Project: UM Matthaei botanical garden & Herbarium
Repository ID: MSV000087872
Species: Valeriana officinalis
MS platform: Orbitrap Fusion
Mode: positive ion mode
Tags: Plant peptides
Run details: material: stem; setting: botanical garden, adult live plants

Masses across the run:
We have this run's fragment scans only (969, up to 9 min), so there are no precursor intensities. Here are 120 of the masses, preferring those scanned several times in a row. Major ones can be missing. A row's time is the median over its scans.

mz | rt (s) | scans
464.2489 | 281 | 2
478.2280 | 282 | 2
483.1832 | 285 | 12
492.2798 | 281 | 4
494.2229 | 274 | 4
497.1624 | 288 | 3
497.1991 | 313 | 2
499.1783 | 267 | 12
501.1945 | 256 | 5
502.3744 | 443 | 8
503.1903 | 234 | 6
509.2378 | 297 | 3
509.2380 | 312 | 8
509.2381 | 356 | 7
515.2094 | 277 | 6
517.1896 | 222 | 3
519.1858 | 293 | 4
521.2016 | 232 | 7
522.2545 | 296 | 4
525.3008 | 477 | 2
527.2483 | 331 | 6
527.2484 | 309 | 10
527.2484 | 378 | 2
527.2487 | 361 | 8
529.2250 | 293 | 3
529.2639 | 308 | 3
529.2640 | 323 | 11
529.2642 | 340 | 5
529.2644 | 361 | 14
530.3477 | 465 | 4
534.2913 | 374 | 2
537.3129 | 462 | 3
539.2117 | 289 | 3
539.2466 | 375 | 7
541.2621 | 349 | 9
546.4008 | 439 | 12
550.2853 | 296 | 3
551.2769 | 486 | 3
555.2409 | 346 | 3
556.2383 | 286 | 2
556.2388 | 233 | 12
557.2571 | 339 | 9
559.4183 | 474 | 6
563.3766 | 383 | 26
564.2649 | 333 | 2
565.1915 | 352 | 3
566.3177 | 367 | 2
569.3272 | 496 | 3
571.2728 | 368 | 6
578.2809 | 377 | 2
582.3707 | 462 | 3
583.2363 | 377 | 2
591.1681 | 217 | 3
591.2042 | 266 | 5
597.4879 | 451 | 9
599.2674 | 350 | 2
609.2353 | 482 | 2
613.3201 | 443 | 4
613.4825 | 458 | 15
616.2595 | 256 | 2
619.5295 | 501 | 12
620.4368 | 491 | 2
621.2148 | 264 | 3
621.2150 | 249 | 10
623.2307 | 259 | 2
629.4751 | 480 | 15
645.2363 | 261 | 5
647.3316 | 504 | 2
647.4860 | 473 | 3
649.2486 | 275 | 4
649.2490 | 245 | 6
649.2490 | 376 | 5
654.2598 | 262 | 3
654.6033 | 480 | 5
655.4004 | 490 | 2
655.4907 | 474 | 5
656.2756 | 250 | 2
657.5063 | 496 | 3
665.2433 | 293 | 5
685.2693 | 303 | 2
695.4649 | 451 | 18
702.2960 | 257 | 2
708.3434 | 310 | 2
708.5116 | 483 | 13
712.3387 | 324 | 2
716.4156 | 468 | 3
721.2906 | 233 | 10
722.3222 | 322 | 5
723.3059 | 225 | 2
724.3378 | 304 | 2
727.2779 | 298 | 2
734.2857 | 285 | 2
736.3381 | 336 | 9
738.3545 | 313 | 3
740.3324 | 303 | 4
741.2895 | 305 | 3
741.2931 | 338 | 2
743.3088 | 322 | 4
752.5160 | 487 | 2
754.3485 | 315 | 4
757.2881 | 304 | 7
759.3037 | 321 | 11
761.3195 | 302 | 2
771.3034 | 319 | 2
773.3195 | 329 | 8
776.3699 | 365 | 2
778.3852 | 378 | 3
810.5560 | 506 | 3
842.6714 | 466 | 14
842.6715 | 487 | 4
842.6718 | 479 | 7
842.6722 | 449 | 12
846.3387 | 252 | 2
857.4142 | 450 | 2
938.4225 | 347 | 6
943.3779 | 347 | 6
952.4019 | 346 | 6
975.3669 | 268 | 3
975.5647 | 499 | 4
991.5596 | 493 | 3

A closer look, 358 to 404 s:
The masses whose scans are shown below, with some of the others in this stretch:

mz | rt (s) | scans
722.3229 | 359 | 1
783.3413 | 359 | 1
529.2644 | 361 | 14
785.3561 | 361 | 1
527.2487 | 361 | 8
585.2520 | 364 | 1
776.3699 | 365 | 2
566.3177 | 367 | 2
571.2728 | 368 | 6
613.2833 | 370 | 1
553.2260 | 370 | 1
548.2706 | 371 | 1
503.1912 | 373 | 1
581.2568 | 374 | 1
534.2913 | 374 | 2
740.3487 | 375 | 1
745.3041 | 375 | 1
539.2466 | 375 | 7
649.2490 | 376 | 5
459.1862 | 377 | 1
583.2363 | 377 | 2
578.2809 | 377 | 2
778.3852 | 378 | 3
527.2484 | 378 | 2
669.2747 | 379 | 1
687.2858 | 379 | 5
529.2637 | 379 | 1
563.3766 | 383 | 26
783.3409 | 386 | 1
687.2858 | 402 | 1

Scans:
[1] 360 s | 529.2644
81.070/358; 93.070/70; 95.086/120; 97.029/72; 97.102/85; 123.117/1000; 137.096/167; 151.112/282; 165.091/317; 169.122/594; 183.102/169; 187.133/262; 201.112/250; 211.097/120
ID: Likely formula C26H40O11 ([M+H]+, ion C26H41O11+).
Assigned peaks:
- m/z 81.070 C6H9+
- m/z 93.070 C7H9+
- m/z 95.086 C7H11+
- m/z 97.029 C5H5O2+
- m/z 97.102 C7H13+
- m/z 123.117 C9H15+
- m/z 137.096 C9H13O+
- m/z 151.112 C10H15O+
- m/z 165.091 C10H13O2+
- m/z 169.122 C10H17O2+
- m/z 183.102 C10H15O3+
- m/z 187.133 C10H19O3+
- m/z 201.112 C10H17O4+
- m/z 211.097 C11H15O4+

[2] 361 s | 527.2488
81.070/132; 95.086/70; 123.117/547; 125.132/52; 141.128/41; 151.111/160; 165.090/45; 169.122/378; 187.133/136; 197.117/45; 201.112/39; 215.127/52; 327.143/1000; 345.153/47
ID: Best ion formula, uncertain: C26H39O11+.
Assigned peaks:
- m/z 81.070 C6H9+
- m/z 95.086 C7H11+
- m/z 123.117 C9H15+
- m/z 125.132 C9H17+
- m/z 141.128 C9H17O+
- m/z 151.111 C10H15O+
- m/z 169.122 C10H17O2+
- m/z 187.133 C10H19O3+
- m/z 197.117 C11H17O3+
- m/z 215.127 C11H19O4+
- m/z 327.143 C16H23O7+
- m/z 345.153 C16H25O8+

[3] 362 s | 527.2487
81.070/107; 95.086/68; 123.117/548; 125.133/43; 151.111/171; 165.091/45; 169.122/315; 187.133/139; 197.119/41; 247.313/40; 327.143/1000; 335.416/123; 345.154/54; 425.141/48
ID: Best ion formula, uncertain: C26H39O11+.
Assigned peaks:
- m/z 81.070 C6H9+
- m/z 95.086 C7H11+
- m/z 123.117 C9H15+
- m/z 125.133 C9H17+
- m/z 151.111 C10H15O+
- m/z 165.091 C10H13O2+
- m/z 169.122 C10H17O2+
- m/z 187.133 C10H19O3+
- m/z 327.143 C16H23O7+
- m/z 345.154 C16H25O8+

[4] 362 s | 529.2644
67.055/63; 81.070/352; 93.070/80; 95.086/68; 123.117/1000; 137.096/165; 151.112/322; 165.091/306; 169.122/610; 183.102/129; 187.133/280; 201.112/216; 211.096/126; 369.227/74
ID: Likely formula C26H40O11 ([M+H]+, ion C26H41O11+).
Assigned peaks:
- m/z 67.055 C5H7+
- m/z 81.070 C6H9+
- m/z 93.070 C7H9+
- m/z 95.086 C7H11+
- m/z 123.117 C9H15+
- m/z 137.096 C9H13O+
- m/z 151.112 C10H15O+
- m/z 165.091 C10H13O2+
- m/z 169.122 C10H17O2+
- m/z 183.102 C10H15O3+
- m/z 187.133 C10H19O3+
- m/z 201.112 C10H17O4+
- m/z 211.096 C11H15O4+
- m/z 369.227 C20H33O6+

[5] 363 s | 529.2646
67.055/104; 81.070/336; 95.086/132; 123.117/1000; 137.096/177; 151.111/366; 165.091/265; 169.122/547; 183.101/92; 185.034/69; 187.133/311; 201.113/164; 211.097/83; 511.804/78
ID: Likely formula C26H40O11 ([M+H]+, ion C26H41O11+).
Assigned peaks:
- m/z 67.055 C5H7+
- m/z 81.070 C6H9+
- m/z 95.086 C7H11+
- m/z 123.117 C9H15+
- m/z 137.096 C9H13O+
- m/z 151.111 C10H15O+
- m/z 165.091 C10H13O2+
- m/z 169.122 C10H17O2+
- m/z 183.101 C10H15O3+
- m/z 187.133 C10H19O3+
- m/z 201.113 C10H17O4+
- m/z 211.097 C11H15O4+

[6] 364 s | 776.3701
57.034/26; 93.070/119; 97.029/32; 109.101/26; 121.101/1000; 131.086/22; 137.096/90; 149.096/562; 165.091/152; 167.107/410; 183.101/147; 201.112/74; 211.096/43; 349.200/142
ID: Best ion formula, uncertain: C36H58NO17+.
Assigned peaks:
- m/z 93.070 C7H9+
- m/z 121.101 C9H13+
- m/z 137.096 C9H13O+
- m/z 149.096 C10H13O+
- m/z 165.091 C10H13O2+
- m/z 167.107 C10H15O2+
- m/z 183.101 C10H15O3+
- m/z 201.112 C10H17O4+
- m/z 211.096 C11H15O4+
- m/z 349.200 C20H29O5+

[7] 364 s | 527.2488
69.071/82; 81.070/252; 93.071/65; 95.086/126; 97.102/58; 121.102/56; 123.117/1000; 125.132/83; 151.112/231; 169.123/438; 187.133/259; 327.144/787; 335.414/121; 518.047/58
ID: Best ion formula, uncertain: C26H39O11+.
Assigned peaks:
- m/z 69.071 C5H9+
- m/z 81.070 C6H9+
- m/z 93.071 C7H9+
- m/z 95.086 C7H11+
- m/z 97.102 C7H13+
- m/z 121.102 C9H13+
- m/z 123.117 C9H15+
- m/z 125.132 C9H17+
- m/z 151.112 C10H15O+
- m/z 169.123 C10H17O2+
- m/z 187.133 C10H19O3+
- m/z 327.144 C16H23O7+

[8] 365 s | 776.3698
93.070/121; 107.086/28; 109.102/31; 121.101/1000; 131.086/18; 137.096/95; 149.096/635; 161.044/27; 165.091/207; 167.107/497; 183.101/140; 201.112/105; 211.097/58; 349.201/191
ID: Best ion formula, uncertain: C36H58NO17+.
Assigned peaks:
- m/z 93.070 C7H9+
- m/z 121.101 C9H13+
- m/z 137.096 C9H13O+
- m/z 149.096 C10H13O+
- m/z 165.091 C10H13O2+
- m/z 167.107 C10H15O2+
- m/z 183.101 C10H15O3+
- m/z 201.112 C10H17O4+
- m/z 211.097 C11H15O4+
- m/z 349.201 C20H29O5+

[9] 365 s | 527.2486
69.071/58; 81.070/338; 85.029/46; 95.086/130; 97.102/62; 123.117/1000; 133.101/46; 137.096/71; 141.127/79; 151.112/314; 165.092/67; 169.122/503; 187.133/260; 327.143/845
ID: Best ion formula, uncertain: C26H39O11+.
Assigned peaks:
- m/z 69.071 C5H9+
- m/z 81.070 C6H9+
- m/z 85.029 C4H5O2+
- m/z 95.086 C7H11+
- m/z 97.102 C7H13+
- m/z 123.117 C9H15+
- m/z 133.101 C10H13+
- m/z 137.096 C9H13O+
- m/z 141.127 C9H17O+
- m/z 151.112 C10H15O+
- m/z 165.092 C10H13O2+
- m/z 169.122 C10H17O2+
- m/z 187.133 C10H19O3+
- m/z 327.143 C16H23O7+

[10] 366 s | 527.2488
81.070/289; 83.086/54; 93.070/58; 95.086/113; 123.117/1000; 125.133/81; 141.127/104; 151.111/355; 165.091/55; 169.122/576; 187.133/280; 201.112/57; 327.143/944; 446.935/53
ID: Best ion formula, uncertain: C26H39O11+.
Assigned peaks:
- m/z 81.070 C6H9+
- m/z 83.086 C6H11+
- m/z 93.070 C7H9+
- m/z 95.086 C7H11+
- m/z 123.117 C9H15+
- m/z 125.133 C9H17+
- m/z 141.127 C9H17O+
- m/z 151.111 C10H15O+
- m/z 165.091 C10H13O2+
- m/z 169.122 C10H17O2+
- m/z 187.133 C10H19O3+
- m/z 201.112 C10H17O4+
- m/z 327.143 C16H23O7+

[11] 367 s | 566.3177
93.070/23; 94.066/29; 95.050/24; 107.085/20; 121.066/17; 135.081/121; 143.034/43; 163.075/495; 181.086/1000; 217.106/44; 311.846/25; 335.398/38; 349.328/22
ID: Candidate ion formulas, none certain: C26H48NO12+, score 0.89. The first would be C26H44O12 as [M+NH4]+. Under C26H48NO12+: peaks explained: 217.106 C10H17O5+, 181.086 C10H13O3+, 163.075 C10H11O2+, 143.034 C6H7O4+, 135.081 C9H11O+. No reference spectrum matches.

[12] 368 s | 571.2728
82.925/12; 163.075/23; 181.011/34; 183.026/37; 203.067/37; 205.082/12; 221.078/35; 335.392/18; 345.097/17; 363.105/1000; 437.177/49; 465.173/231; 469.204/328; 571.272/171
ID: Formula: undetermined. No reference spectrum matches.

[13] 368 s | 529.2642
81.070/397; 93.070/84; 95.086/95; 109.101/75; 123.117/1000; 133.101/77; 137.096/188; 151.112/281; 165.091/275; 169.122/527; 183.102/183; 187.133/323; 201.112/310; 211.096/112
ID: Likely formula C26H40O11 ([M+H]+, ion C26H41O11+).
Assigned peaks:
- m/z 81.070 C6H9+
- m/z 93.070 C7H9+
- m/z 95.086 C7H11+
- m/z 109.101 C8H13+
- m/z 123.117 C9H15+
- m/z 133.101 C10H13+
- m/z 137.096 C9H13O+
- m/z 151.112 C10H15O+
- m/z 165.091 C10H13O2+
- m/z 169.122 C10H17O2+
- m/z 183.102 C10H15O3+
- m/z 187.133 C10H19O3+
- m/z 201.112 C10H17O4+
- m/z 211.096 C11H15O4+

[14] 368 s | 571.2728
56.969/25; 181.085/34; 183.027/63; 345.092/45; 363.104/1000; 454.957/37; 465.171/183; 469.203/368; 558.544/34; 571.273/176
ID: Candidate ion formulas, none certain: C31H38F3N4OS+, score 0.11. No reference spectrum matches.

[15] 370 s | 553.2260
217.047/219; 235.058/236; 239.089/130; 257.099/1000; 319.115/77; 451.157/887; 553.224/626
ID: The ion is C25H38NaO12+.
Assigned peaks:
- m/z 217.047 C10H10NaO4+
- m/z 235.058 C10H12NaO5+
- m/z 239.089 C10H16NaO5+
- m/z 257.099 C10H18NaO6+
- m/z 319.115 C15H20NaO6+
- m/z 451.157 C20H28NaO10+
- m/z 553.224 precursor

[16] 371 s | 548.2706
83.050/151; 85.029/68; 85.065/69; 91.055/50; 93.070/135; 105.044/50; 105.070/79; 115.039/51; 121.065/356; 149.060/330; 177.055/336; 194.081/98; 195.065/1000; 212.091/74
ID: Likely formula C25H38O12 ([M+NH4]+, ion C25H42NO12+).
Assigned peaks:
- m/z 83.050 C5H7O+
- m/z 85.029 C4H5O2+
- m/z 85.065 C5H9O+
- m/z 91.055 C7H7+
- m/z 93.070 C7H9+
- m/z 105.070 C8H9+
- m/z 115.039 C5H7O3+
- m/z 121.065 C8H9O+
- m/z 149.060 C9H9O2+
- m/z 177.055 C10H9O3+
- m/z 194.081 C10H12NO3+
- m/z 195.065 C10H11O4+
- m/z 212.091 C10H14NO4+

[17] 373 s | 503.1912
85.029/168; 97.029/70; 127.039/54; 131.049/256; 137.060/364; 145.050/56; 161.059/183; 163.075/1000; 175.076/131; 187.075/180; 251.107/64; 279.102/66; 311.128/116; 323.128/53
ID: The ion is C26H31O10+.
Assigned peaks:
- m/z 85.029 C4H5O2+
- m/z 97.029 C5H5O2+
- m/z 127.039 C6H7O3+
- m/z 131.049 C9H7O+
- m/z 137.060 C8H9O2+
- m/z 145.050 C6H9O4+
- m/z 161.059 C10H9O2+
- m/z 163.075 C10H11O2+
- m/z 175.076 C11H11O2+
- m/z 187.075 C12H11O2+
- m/z 251.107 C17H15O2+
- m/z 279.102 C18H15O3+
- m/z 311.128 C19H19O4+
- m/z 323.128 C20H19O4+

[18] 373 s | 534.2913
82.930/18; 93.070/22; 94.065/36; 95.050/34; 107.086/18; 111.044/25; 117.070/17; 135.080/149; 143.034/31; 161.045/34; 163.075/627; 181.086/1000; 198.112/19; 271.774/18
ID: Likely formula C25H40O11 ([M+NH4]+, ion C25H44NO11+). Class: Prenol lipids.
Assigned peaks:
- m/z 135.080 C9H11O+
- m/z 163.075 C10H11O2+
- m/z 181.086 C10H13O3+

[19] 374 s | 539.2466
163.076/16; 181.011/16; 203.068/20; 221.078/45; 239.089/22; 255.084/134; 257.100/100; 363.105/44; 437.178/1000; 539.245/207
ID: Elutes with scan 18, and the two masses fit one molecule, C25H40O11, as [M+NH4]+ there and [M+Na]+ here. That would make the ion C25H40NaO11+.
Assigned peaks:
- m/z 221.078 C10H14NaO4+
- m/z 255.084 C10H16NaO6+
- m/z 257.100 C10H18NaO6+
- m/z 363.105 C16H20NaO8+
- m/z 437.178 C20H30NaO9+
- m/z 539.245 precursor

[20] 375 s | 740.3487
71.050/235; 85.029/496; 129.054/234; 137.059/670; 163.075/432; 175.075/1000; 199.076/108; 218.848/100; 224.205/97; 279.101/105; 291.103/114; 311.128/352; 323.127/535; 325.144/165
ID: Best ion formula, uncertain: C36H54NO15+.
Assigned peaks:
- m/z 71.050 C4H7O+
- m/z 85.029 C4H5O2+
- m/z 129.054 C6H9O3+
- m/z 137.059 C8H9O2+
- m/z 163.075 C10H11O2+
- m/z 175.075 C11H11O2+
- m/z 199.076 C13H11O2+
- m/z 279.101 C18H15O3+
- m/z 291.103 C19H15O3+
- m/z 311.128 C19H19O4+
- m/z 323.127 C20H19O4+
- m/z 325.144 C20H21O4+

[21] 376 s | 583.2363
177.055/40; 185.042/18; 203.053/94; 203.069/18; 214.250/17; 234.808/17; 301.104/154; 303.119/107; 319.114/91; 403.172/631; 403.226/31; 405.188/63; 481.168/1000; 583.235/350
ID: Likely formula C26H40O13 ([M+Na]+, ion C26H40NaO13+). Class: Prenol lipids.
Assigned peaks:
- m/z 203.053 C6H12NaO6+
- m/z 301.104 C15H18NaO5+
- m/z 303.119 C15H20NaO5+
- m/z 319.114 C15H20NaO6+
- m/z 403.172 C20H28NaO7+
- m/z 405.188 C20H30NaO7+
- m/z 481.168 C21H30NaO11+
- m/z 583.235 precursor

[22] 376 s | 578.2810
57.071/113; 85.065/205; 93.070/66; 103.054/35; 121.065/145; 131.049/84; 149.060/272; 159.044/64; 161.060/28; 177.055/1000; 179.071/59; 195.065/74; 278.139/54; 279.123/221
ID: Elutes with scan 21, and the two masses fit one molecule, C26H40O13, as [M+Na]+ there and [M+NH4]+ here. That would make the ion C26H44NO13+.
Assigned peaks:
- m/z 57.071 C4H9+
- m/z 85.065 C5H9O+
- m/z 93.070 C7H9+
- m/z 121.065 C8H9O+
- m/z 131.049 C9H7O+
- m/z 149.060 C9H9O2+
- m/z 159.044 C10H7O2+
- m/z 177.055 C10H9O3+
- m/z 179.071 C10H11O3+
- m/z 195.065 C10H11O4+
- m/z 278.139 C15H20NO4+
- m/z 279.123 C15H19O5+

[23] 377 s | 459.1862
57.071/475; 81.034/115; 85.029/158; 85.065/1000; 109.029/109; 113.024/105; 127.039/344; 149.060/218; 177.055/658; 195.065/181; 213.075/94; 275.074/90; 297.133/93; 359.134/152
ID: Best ion formula, uncertain: C21H31O11+.
Assigned peaks:
- m/z 57.071 C4H9+
- m/z 81.034 C5H5O+
- m/z 85.029 C4H5O2+
- m/z 85.065 C5H9O+
- m/z 109.029 C6H5O2+
- m/z 113.024 C5H5O3+
- m/z 127.039 C6H7O3+
- m/z 149.060 C9H9O2+
- m/z 177.055 C10H9O3+
- m/z 195.065 C10H11O4+
- m/z 213.075 C10H13O5+
- m/z 297.133 C15H21O6+
- m/z 359.134 C16H23O9+

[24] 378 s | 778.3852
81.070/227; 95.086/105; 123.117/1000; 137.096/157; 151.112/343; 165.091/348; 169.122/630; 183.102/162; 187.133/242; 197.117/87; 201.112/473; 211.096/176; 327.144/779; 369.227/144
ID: Best ion formula, uncertain: C36H60NO17+.
Assigned peaks:
- m/z 81.070 C6H9+
- m/z 95.086 C7H11+
- m/z 123.117 C9H15+
- m/z 137.096 C9H13O+
- m/z 151.112 C10H15O+
- m/z 165.091 C10H13O2+
- m/z 169.122 C10H17O2+
- m/z 183.102 C10H15O3+
- m/z 187.133 C10H19O3+
- m/z 197.117 C11H17O3+
- m/z 201.112 C10H17O4+
- m/z 211.096 C11H15O4+
- m/z 327.144 C16H23O7+
- m/z 369.227 C20H33O6+

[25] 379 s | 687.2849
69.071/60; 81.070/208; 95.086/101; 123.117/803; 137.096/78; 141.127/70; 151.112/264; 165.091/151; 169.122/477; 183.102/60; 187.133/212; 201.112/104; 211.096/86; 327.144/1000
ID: Candidate ion formulas, none certain: C32H47O16+, score 0.83. The first would be C32H46O16 as [M+H]+. Under C32H47O16+: assigned ions: 327.144 C16H23O7+, 211.096 C11H15O4+, 201.112 C10H17O4+, 187.133 C10H19O3+, 183.102 C10H15O3+, 169.122 C10H17O2+, 165.091 C10H13O2+, 151.112 C10H15O+, 141.127 C9H17O+, 137.096 C9H13O+, 123.117 C9H15+, 95.086 C7H11+, 81.070 C6H9+, 69.071 C5H9+. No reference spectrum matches.

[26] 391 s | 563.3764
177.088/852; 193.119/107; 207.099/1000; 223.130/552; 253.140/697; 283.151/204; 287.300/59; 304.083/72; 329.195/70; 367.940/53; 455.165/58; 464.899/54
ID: Candidate ion formulas, none certain: C27H56NaO10+, score 0.45. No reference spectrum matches.

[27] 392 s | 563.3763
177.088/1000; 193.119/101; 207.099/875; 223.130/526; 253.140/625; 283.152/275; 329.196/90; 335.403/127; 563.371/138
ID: Candidate ion formulas, none certain: C27H56NaO10+, score 0.52. The first would be C27H56O10 as [M+Na]+. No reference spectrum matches.

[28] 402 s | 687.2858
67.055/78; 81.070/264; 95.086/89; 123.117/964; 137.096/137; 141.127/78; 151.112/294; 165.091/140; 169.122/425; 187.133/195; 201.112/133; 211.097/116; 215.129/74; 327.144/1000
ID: Candidate ion formulas, none certain: C32H47O16+, score 0.88. The first would be C32H46O16 as [M+H]+. Under C32H47O16+: assigned ions: 327.144 C16H23O7+, 215.129 C11H19O4+, 211.097 C11H15O4+, 201.112 C10H17O4+, 187.133 C10H19O3+, 169.122 C10H17O2+, 165.091 C10H13O2+, 151.112 C10H15O+, 141.127 C9H17O+, 137.096 C9H13O+, 123.117 C9H15+, 95.086 C7H11+, 81.070 C6H9+, 67.055 C5H7+. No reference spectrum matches.

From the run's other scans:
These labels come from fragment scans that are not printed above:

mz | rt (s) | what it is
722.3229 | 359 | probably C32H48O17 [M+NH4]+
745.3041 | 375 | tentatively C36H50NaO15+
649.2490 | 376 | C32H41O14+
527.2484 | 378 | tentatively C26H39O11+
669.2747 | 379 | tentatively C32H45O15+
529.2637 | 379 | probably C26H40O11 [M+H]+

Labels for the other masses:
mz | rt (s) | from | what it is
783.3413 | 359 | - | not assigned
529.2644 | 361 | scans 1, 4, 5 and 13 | probably C26H40O11 [M+H]+
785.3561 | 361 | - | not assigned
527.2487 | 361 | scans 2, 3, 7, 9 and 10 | tentatively C26H39O11+
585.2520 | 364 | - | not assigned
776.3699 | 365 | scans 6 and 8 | tentatively C36H58NO17+
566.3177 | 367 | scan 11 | not assigned
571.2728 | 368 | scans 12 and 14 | not assigned
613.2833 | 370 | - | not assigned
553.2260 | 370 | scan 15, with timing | probably [M+Na]+ of the molecule that gives 548.2706 (C25H38O12)
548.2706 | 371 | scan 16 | probably C25H38O12 [M+NH4]+
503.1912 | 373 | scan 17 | C26H31O10+
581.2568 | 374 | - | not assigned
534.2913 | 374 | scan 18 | probably C25H40O11 [M+NH4]+
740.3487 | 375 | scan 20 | tentatively C36H54NO15+
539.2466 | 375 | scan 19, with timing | probably [M+Na]+ of the molecule that gives 534.2913 (C25H40O11)
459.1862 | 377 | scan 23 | tentatively C21H31O11+
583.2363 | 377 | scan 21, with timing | probably [M+Na]+ of the molecule that gives 578.2809 (C26H40O13)
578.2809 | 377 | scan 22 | probably C26H40O13 [M+NH4]+
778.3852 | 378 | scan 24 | tentatively C36H60NO17+
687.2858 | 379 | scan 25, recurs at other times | not assigned (perhaps background, or a peak's tail)
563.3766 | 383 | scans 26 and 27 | not assigned
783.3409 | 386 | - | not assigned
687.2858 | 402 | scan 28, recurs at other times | not assigned (perhaps background, or a peak's tail)

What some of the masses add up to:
- At 371 s, 2 masses probably come from one molecule, C25H38O12: 548.2706 [M+NH4]+ and 553.2260 [M+Na]+.
- At 374 s, 2 masses probably come from one molecule, C25H40O11: 534.2913 [M+NH4]+ and 539.2466 [M+Na]+.
- At 377 s, 2 masses probably come from one molecule, C26H40O13: 578.2809 [M+NH4]+ and 583.2363 [M+Na]+.